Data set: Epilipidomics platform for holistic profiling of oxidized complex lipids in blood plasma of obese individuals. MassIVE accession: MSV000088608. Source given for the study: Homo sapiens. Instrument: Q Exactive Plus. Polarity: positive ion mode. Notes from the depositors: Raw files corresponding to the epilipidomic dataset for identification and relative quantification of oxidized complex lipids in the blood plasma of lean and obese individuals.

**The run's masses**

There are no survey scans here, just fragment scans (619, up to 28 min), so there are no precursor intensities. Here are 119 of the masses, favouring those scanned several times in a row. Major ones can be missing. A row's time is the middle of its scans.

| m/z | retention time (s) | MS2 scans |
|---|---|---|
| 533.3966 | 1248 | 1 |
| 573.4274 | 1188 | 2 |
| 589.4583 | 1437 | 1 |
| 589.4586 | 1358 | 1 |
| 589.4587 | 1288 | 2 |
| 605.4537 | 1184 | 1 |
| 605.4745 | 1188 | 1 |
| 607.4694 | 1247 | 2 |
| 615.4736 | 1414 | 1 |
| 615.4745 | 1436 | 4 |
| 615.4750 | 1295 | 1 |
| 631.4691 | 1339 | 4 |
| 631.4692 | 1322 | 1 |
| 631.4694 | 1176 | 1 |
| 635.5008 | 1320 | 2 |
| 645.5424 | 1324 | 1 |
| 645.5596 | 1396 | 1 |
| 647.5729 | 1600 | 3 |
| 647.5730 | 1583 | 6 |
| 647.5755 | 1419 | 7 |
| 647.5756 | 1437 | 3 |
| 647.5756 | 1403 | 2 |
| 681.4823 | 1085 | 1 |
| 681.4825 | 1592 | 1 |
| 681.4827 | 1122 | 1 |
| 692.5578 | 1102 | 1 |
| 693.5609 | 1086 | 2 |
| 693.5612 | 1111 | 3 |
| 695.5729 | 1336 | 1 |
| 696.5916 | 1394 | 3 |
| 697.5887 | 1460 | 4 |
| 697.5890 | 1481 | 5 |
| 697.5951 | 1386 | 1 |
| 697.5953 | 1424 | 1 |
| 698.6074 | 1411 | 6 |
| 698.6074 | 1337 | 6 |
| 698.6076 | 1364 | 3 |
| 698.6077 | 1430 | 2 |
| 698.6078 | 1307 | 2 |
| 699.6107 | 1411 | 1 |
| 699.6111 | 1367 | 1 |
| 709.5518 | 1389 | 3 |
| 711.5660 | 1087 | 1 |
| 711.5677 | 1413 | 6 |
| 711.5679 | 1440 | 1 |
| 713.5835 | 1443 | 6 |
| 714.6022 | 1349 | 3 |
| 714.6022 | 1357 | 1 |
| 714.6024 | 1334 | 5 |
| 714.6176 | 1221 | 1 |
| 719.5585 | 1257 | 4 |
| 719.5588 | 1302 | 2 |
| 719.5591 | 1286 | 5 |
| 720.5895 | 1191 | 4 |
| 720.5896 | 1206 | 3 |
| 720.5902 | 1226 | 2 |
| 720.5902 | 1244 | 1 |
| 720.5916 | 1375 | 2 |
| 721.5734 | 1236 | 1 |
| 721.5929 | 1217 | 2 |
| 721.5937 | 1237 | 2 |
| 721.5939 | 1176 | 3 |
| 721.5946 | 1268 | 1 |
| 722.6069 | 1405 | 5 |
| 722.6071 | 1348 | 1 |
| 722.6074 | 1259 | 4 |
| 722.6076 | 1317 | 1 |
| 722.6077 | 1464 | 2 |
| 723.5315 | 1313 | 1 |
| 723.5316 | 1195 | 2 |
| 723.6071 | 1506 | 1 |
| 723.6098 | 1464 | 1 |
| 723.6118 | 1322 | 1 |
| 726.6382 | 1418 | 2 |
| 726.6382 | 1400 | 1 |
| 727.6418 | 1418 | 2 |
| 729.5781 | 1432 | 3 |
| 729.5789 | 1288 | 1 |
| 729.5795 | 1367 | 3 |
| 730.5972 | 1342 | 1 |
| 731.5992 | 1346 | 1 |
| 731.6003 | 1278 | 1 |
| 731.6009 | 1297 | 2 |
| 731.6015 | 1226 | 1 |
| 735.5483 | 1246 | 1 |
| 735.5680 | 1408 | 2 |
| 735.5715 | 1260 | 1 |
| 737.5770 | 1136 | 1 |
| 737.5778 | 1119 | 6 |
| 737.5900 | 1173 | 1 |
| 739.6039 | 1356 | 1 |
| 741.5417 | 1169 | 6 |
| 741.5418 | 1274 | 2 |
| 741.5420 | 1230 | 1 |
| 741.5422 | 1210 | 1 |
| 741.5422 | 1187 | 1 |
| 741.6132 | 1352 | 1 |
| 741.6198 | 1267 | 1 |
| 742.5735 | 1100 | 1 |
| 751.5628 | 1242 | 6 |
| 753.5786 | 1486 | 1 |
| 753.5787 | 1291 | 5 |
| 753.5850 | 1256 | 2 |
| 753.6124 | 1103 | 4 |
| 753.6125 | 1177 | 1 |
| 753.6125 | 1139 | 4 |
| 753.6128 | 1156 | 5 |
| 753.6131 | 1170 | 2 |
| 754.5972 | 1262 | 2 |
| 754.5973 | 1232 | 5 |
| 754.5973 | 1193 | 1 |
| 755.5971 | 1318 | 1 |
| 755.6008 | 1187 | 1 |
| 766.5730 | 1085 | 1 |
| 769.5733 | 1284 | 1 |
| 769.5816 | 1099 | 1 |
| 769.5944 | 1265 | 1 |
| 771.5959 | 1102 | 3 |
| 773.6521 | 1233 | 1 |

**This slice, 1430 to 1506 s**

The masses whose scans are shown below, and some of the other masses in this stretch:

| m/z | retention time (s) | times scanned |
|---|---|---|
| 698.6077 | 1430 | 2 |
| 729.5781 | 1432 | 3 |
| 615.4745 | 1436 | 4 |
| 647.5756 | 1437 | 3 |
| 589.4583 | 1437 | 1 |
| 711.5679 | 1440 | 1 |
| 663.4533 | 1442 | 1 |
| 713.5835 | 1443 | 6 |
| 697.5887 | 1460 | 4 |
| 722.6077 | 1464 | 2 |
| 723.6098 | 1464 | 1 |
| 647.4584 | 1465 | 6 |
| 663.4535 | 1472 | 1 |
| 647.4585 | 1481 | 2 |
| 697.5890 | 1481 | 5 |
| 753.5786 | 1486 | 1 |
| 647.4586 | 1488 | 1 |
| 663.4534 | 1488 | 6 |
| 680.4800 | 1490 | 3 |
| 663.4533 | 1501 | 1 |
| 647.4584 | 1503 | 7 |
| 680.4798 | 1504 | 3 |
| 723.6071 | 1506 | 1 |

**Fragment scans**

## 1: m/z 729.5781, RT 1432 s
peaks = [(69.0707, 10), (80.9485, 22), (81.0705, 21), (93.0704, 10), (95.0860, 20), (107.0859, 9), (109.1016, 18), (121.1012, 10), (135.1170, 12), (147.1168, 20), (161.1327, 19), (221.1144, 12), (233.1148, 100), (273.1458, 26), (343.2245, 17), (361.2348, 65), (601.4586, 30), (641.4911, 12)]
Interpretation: Low-mass fragments fit 109.1016 C8H13+, 107.0859 C8H11+, 95.0860 C7H11+, 93.0704 C7H9+, 81.0705 C6H9+.

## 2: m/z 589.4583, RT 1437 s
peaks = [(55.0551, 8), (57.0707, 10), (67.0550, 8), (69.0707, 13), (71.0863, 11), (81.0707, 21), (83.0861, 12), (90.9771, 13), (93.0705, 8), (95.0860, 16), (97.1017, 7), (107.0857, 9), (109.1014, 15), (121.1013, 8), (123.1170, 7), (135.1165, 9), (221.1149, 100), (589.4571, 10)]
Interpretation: Low-mass fragments fit 109.1014 C8H13+, 107.0857 C8H11+, 97.1017 C7H13+, 95.0860 C7H11+, 93.0705 C7H9+, 83.0861 C6H11+, 71.0863 C5H11+, 67.0550 C5H7+.

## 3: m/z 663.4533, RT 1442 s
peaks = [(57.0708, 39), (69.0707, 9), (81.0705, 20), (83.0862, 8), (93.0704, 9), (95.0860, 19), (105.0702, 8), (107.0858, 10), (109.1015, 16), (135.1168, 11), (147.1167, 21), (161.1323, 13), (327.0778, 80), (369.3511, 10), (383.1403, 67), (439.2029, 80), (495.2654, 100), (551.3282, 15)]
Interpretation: Ion formula C42H64O4P+; adduct and structure open.

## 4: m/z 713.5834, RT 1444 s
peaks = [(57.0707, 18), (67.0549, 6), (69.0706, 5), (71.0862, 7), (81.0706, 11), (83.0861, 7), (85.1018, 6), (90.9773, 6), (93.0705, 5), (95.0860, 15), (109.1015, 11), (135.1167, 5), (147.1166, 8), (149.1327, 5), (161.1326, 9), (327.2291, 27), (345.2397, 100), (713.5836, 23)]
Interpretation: Tentative composition C47H78NaO3+. A better scan would help confirm this.

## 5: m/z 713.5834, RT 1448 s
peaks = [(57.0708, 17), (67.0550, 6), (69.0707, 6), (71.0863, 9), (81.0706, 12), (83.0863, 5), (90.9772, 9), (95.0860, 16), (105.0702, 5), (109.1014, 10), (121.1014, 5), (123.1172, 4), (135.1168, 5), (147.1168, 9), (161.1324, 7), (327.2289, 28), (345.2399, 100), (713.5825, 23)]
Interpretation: C47H78NaO3+; most likely C47H78O3 as [M+Na]+. No structure assigned.

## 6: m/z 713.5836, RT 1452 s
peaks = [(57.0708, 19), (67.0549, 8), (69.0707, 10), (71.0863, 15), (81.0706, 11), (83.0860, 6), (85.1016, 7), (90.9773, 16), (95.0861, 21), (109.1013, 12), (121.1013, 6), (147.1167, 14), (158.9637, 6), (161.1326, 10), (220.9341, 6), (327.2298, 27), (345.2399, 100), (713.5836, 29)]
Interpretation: C47H78NaO3+; most likely C47H78O3 as [M+Na]+. No structure assigned.

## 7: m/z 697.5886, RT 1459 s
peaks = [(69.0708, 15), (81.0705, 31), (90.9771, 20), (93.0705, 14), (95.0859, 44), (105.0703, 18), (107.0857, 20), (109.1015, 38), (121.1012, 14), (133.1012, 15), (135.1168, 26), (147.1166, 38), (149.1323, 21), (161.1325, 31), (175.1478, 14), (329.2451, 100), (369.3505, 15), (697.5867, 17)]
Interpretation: Ion formula C47H78NaO2+; adduct and structure open. (p = 0.97). Likely class: Steroids and steroid derivatives.
Peak formulas, by exact mass:
- 697.5867 C47H78NaO2+ (precursor)
- 109.1015 C8H13+
- 107.0857 C8H11+
- 105.0703 C8H9+
- 95.0859 C7H11+
- 93.0705 C7H9+
- 81.0705 C6H9+
- 69.0708 C5H9+

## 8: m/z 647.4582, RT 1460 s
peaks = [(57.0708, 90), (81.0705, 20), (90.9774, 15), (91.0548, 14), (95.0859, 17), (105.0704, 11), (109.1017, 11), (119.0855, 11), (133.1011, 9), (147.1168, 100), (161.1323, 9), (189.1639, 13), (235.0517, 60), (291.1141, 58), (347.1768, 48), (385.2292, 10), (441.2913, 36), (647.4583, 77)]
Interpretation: C42H64O3P+; most likely C42H63O3P as [M+H]+. No structure assigned. (p = 0.93).
Peak formulas, by exact mass:
- 647.4583 C42H64O3P+ (precursor)
- 189.1639 C14H21+
- 119.0855 C9H11+
- 109.1017 C8H13+
- 105.0704 C8H9+
- 95.0859 C7H11+
- 91.0548 C7H7+
- 81.0705 C6H9+
- 57.0708 C4H9+

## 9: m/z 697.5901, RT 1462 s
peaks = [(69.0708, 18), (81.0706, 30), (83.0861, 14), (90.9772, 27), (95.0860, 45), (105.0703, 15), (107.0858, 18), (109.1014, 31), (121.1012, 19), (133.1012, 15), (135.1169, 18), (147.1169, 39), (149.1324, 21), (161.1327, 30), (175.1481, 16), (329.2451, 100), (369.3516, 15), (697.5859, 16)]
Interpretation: Ion formula C47H78NaO2+; adduct and structure open. (p = 0.97). Likely class: Steroids and steroid derivatives.
Peak formulas, by exact mass:
- 697.5859 C47H78NaO2+ (precursor)
- 175.1481 C13H19+
- 109.1014 C8H13+
- 107.0858 C8H11+
- 105.0703 C8H9+
- 95.0860 C7H11+
- 83.0861 C6H11+
- 81.0706 C6H9+
- 69.0708 C5H9+

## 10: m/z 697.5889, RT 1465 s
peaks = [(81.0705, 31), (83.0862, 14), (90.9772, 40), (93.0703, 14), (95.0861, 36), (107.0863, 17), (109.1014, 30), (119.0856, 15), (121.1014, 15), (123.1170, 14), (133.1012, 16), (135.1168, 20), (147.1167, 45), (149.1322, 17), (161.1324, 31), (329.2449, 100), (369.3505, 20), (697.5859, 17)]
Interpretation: Ion formula C47H78NaO2+; adduct and structure open. (p = 0.97).
Peak formulas, by exact mass:
- 697.5859 C47H78NaO2+ (precursor)
- 119.0856 C9H11+
- 109.1014 C8H13+
- 107.0863 C8H11+
- 95.0861 C7H11+
- 93.0703 C7H9+
- 83.0862 C6H11+
- 81.0705 C6H9+

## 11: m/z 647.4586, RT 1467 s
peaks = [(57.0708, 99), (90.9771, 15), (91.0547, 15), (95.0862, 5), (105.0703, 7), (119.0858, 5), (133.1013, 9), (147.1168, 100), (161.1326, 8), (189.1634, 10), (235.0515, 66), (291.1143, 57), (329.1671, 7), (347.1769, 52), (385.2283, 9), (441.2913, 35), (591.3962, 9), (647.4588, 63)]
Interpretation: C42H64O3P+; most likely C42H63O3P as [M+H]+. No structure assigned.

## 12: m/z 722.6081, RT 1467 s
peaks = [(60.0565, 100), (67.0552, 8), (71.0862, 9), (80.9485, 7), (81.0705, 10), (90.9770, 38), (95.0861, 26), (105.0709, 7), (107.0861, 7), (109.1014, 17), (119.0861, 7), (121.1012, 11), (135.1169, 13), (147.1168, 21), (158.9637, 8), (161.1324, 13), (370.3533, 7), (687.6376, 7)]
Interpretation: Low-mass fragments fit 119.0861 C9H11+, 109.1014 C8H13+, 107.0861 C8H11+, 95.0861 C7H11+, 81.0705 C6H9+, 71.0862 C5H11+.

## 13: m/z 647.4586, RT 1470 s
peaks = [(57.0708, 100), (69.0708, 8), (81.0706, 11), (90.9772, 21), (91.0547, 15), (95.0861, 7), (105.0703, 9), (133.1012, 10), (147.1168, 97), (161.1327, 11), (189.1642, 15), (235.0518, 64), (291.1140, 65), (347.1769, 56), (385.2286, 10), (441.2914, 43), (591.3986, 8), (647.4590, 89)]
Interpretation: C42H64O3P+; most likely C42H63O3P as [M+H]+. No structure assigned.

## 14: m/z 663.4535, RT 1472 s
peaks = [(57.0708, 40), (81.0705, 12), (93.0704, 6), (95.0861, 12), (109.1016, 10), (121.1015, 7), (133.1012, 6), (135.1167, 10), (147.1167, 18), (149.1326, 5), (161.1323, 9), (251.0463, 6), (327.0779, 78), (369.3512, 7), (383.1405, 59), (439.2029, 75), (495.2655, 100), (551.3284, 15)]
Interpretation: Ion formula C42H64O4P+; adduct and structure open.

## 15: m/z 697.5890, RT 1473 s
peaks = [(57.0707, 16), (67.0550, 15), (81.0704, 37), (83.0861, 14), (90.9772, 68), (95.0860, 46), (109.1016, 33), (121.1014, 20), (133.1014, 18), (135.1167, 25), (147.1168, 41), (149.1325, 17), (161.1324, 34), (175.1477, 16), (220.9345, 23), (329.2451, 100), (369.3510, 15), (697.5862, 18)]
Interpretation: Ion formula C47H78NaO2+; adduct and structure open. (p = 0.93). Likely class: Steroids and steroid derivatives. A better scan would help confirm this.
Peak formulas, by exact mass:
- 697.5862 C47H78NaO2+ (precursor)
- 109.1016 C8H13+
- 95.0860 C7H11+
- 83.0861 C6H11+
- 81.0704 C6H9+
- 67.0550 C5H7+
- 57.0707 C4H9+

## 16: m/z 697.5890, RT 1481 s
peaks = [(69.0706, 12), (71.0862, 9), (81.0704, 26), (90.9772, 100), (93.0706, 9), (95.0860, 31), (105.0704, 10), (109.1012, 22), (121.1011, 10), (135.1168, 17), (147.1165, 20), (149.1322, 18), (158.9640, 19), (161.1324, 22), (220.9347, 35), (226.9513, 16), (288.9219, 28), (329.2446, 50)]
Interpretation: Tentative composition C47H78NaO2+. The call may need more than this one scan.

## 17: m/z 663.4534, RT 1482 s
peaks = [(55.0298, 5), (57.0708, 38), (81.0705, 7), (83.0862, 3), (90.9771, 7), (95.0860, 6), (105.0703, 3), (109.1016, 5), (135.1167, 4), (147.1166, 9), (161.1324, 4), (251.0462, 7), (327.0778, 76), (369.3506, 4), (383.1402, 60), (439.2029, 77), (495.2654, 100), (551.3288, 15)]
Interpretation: Ion formula C42H64O4P+; adduct and structure open. A better scan would help confirm this.

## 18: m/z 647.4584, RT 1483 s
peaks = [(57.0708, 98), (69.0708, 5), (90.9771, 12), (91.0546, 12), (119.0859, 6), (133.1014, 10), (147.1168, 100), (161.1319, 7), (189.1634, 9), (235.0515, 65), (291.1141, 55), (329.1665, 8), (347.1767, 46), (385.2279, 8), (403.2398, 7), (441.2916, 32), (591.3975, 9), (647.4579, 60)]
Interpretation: C42H64O3P+; most likely C42H63O3P as [M+H]+. No structure assigned.

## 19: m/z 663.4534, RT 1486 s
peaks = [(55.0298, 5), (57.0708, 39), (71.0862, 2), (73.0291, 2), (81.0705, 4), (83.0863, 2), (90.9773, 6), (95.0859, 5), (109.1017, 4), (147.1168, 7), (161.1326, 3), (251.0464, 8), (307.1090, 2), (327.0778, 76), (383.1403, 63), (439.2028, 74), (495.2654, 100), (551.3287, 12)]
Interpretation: Ion formula C42H64O4P+; adduct and structure open.

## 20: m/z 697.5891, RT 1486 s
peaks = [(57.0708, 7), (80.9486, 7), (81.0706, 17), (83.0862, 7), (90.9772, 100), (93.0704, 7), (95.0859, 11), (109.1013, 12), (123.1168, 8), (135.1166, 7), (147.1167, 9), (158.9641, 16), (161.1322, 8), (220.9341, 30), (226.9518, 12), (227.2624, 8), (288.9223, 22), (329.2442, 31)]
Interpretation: Tentative composition C47H78NaO2+. The call may need more than this one scan. Much of the strong signal is not assigned to this ion.

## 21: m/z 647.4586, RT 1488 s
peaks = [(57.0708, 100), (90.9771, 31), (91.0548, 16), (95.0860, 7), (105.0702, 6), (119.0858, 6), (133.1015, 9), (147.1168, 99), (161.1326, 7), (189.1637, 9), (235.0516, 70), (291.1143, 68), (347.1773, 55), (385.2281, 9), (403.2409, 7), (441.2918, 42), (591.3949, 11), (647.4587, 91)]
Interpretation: C42H64O3P+; most likely C42H63O3P as [M+H]+. No structure assigned.

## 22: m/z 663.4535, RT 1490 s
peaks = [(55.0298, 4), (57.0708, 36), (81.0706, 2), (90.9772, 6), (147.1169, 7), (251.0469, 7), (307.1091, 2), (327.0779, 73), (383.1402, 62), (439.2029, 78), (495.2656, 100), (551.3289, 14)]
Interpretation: Ion formula C42H64O4P+; adduct and structure open.

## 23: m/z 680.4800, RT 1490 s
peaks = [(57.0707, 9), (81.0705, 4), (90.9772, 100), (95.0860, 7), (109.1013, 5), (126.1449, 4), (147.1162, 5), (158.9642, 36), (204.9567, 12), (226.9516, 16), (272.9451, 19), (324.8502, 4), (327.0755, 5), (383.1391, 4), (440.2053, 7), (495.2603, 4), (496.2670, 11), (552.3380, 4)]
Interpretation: Ion formula C42H67NO4P+; adduct and structure open. This ion alone may not settle the call. Much of the strong signal is not assigned to this ion.

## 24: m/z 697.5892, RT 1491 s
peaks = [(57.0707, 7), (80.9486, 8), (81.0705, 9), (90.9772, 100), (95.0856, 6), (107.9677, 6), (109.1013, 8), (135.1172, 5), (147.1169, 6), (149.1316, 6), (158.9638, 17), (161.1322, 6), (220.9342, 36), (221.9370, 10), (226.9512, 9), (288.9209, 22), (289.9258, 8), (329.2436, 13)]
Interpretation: Low-mass fragments fit 109.1013 C8H13+, 95.0856 C7H11+, 81.0705 C6H9+.

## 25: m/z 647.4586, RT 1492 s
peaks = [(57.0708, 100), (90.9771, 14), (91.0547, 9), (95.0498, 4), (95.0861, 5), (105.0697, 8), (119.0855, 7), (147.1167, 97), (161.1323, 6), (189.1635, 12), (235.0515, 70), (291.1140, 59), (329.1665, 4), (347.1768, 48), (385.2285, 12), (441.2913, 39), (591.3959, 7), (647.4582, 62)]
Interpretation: C42H64O3P+; most likely C42H63O3P as [M+H]+. No structure assigned.

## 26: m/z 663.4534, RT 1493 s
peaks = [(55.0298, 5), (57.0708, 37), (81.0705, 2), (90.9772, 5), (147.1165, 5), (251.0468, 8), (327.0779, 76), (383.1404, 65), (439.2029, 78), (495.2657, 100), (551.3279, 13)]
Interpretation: Ion formula C42H64O4P+; adduct and structure open.

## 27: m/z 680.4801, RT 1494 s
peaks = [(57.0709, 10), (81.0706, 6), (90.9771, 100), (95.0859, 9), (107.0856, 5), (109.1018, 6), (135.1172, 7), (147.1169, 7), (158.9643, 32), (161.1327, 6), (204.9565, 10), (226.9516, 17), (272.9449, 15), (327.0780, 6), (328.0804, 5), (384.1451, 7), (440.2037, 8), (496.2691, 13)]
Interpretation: Tentative composition C42H67NO4P+. This ion alone may not settle the call. Much of the strong signal is not assigned to this ion.

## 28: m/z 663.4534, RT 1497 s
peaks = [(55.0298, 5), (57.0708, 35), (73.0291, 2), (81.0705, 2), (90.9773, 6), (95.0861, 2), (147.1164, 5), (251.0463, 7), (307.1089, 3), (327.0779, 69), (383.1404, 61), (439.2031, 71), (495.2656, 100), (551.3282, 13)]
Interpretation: Ion formula C42H64O4P+; adduct and structure open.

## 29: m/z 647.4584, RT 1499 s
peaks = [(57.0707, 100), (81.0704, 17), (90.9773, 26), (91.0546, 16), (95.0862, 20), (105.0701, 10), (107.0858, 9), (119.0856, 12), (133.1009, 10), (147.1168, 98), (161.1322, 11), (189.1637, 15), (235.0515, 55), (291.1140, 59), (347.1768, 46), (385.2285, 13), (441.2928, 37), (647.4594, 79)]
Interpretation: C42H64O3P+; most likely C42H63O3P as [M+H]+. No structure assigned. (p = 0.93). Likely class: Benzene and substituted derivatives.
Peak formulas, by exact mass:
- 647.4594 C42H64O3P+ (precursor)
- 189.1637 C14H21+
- 119.0856 C9H11+
- 107.0858 C8H11+
- 105.0701 C8H9+
- 95.0862 C7H11+
- 91.0546 C7H7+
- 81.0704 C6H9+
- 57.0707 C4H9+

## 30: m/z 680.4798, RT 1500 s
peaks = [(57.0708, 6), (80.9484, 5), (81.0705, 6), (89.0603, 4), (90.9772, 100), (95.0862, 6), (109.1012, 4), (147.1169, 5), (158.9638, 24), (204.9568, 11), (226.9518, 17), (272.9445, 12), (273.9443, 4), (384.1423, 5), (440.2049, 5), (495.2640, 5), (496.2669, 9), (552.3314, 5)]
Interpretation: Ion formula C42H67NO4P+; adduct and structure open. This ion alone may not settle the call. Much of the strong signal is not assigned to this ion.

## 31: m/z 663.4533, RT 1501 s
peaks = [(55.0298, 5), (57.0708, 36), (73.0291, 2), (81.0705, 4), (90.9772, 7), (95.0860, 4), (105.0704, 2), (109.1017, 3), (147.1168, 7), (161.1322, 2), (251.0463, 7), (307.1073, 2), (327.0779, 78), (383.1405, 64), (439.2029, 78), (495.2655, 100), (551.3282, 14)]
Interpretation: Ion formula C42H64O4P+; adduct and structure open.

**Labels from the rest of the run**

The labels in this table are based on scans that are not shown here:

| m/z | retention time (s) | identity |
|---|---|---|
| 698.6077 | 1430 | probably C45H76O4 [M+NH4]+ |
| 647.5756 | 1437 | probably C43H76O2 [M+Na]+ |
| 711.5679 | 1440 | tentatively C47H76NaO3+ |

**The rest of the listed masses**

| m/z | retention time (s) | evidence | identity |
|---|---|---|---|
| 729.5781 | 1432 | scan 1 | unknown |
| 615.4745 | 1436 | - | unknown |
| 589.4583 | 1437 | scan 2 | unknown |
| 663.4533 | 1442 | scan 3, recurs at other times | probably C42H64O4P+ (perhaps background, or a peak's tail) |
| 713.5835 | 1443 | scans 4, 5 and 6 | probably C47H78O3 [M+Na]+ |
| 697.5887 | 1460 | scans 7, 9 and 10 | C47H78NaO2+ |
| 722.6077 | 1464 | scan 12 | unknown |
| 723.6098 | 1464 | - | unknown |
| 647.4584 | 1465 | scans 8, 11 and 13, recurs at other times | probably C42H63O3P [M+H]+ (perhaps background, or a peak's tail) |
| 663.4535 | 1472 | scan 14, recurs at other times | probably C42H64O4P+ (perhaps background, or a peak's tail) |
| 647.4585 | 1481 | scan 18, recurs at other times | probably C42H63O3P [M+H]+ (perhaps background, or a peak's tail) |
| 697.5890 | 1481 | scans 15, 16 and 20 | probably C47H78NaO2+ |
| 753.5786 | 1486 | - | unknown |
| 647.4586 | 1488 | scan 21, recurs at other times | probably C42H63O3P [M+H]+ (perhaps background, or a peak's tail) |
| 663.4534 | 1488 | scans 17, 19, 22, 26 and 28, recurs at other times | probably C42H64O4P+ (perhaps background, or a peak's tail) |
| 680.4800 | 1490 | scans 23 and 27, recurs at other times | probably C42H67NO4P+ (the spectrum may be mixed) (perhaps background, or a peak's tail) |
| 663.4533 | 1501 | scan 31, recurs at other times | probably C42H64O4P+ (perhaps background, or a peak's tail) |
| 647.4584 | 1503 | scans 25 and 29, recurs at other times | probably C42H63O3P [M+H]+ (perhaps background, or a peak's tail) |
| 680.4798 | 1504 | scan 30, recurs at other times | probably C42H67NO4P+ (the spectrum may be mixed) (perhaps background, or a peak's tail) |
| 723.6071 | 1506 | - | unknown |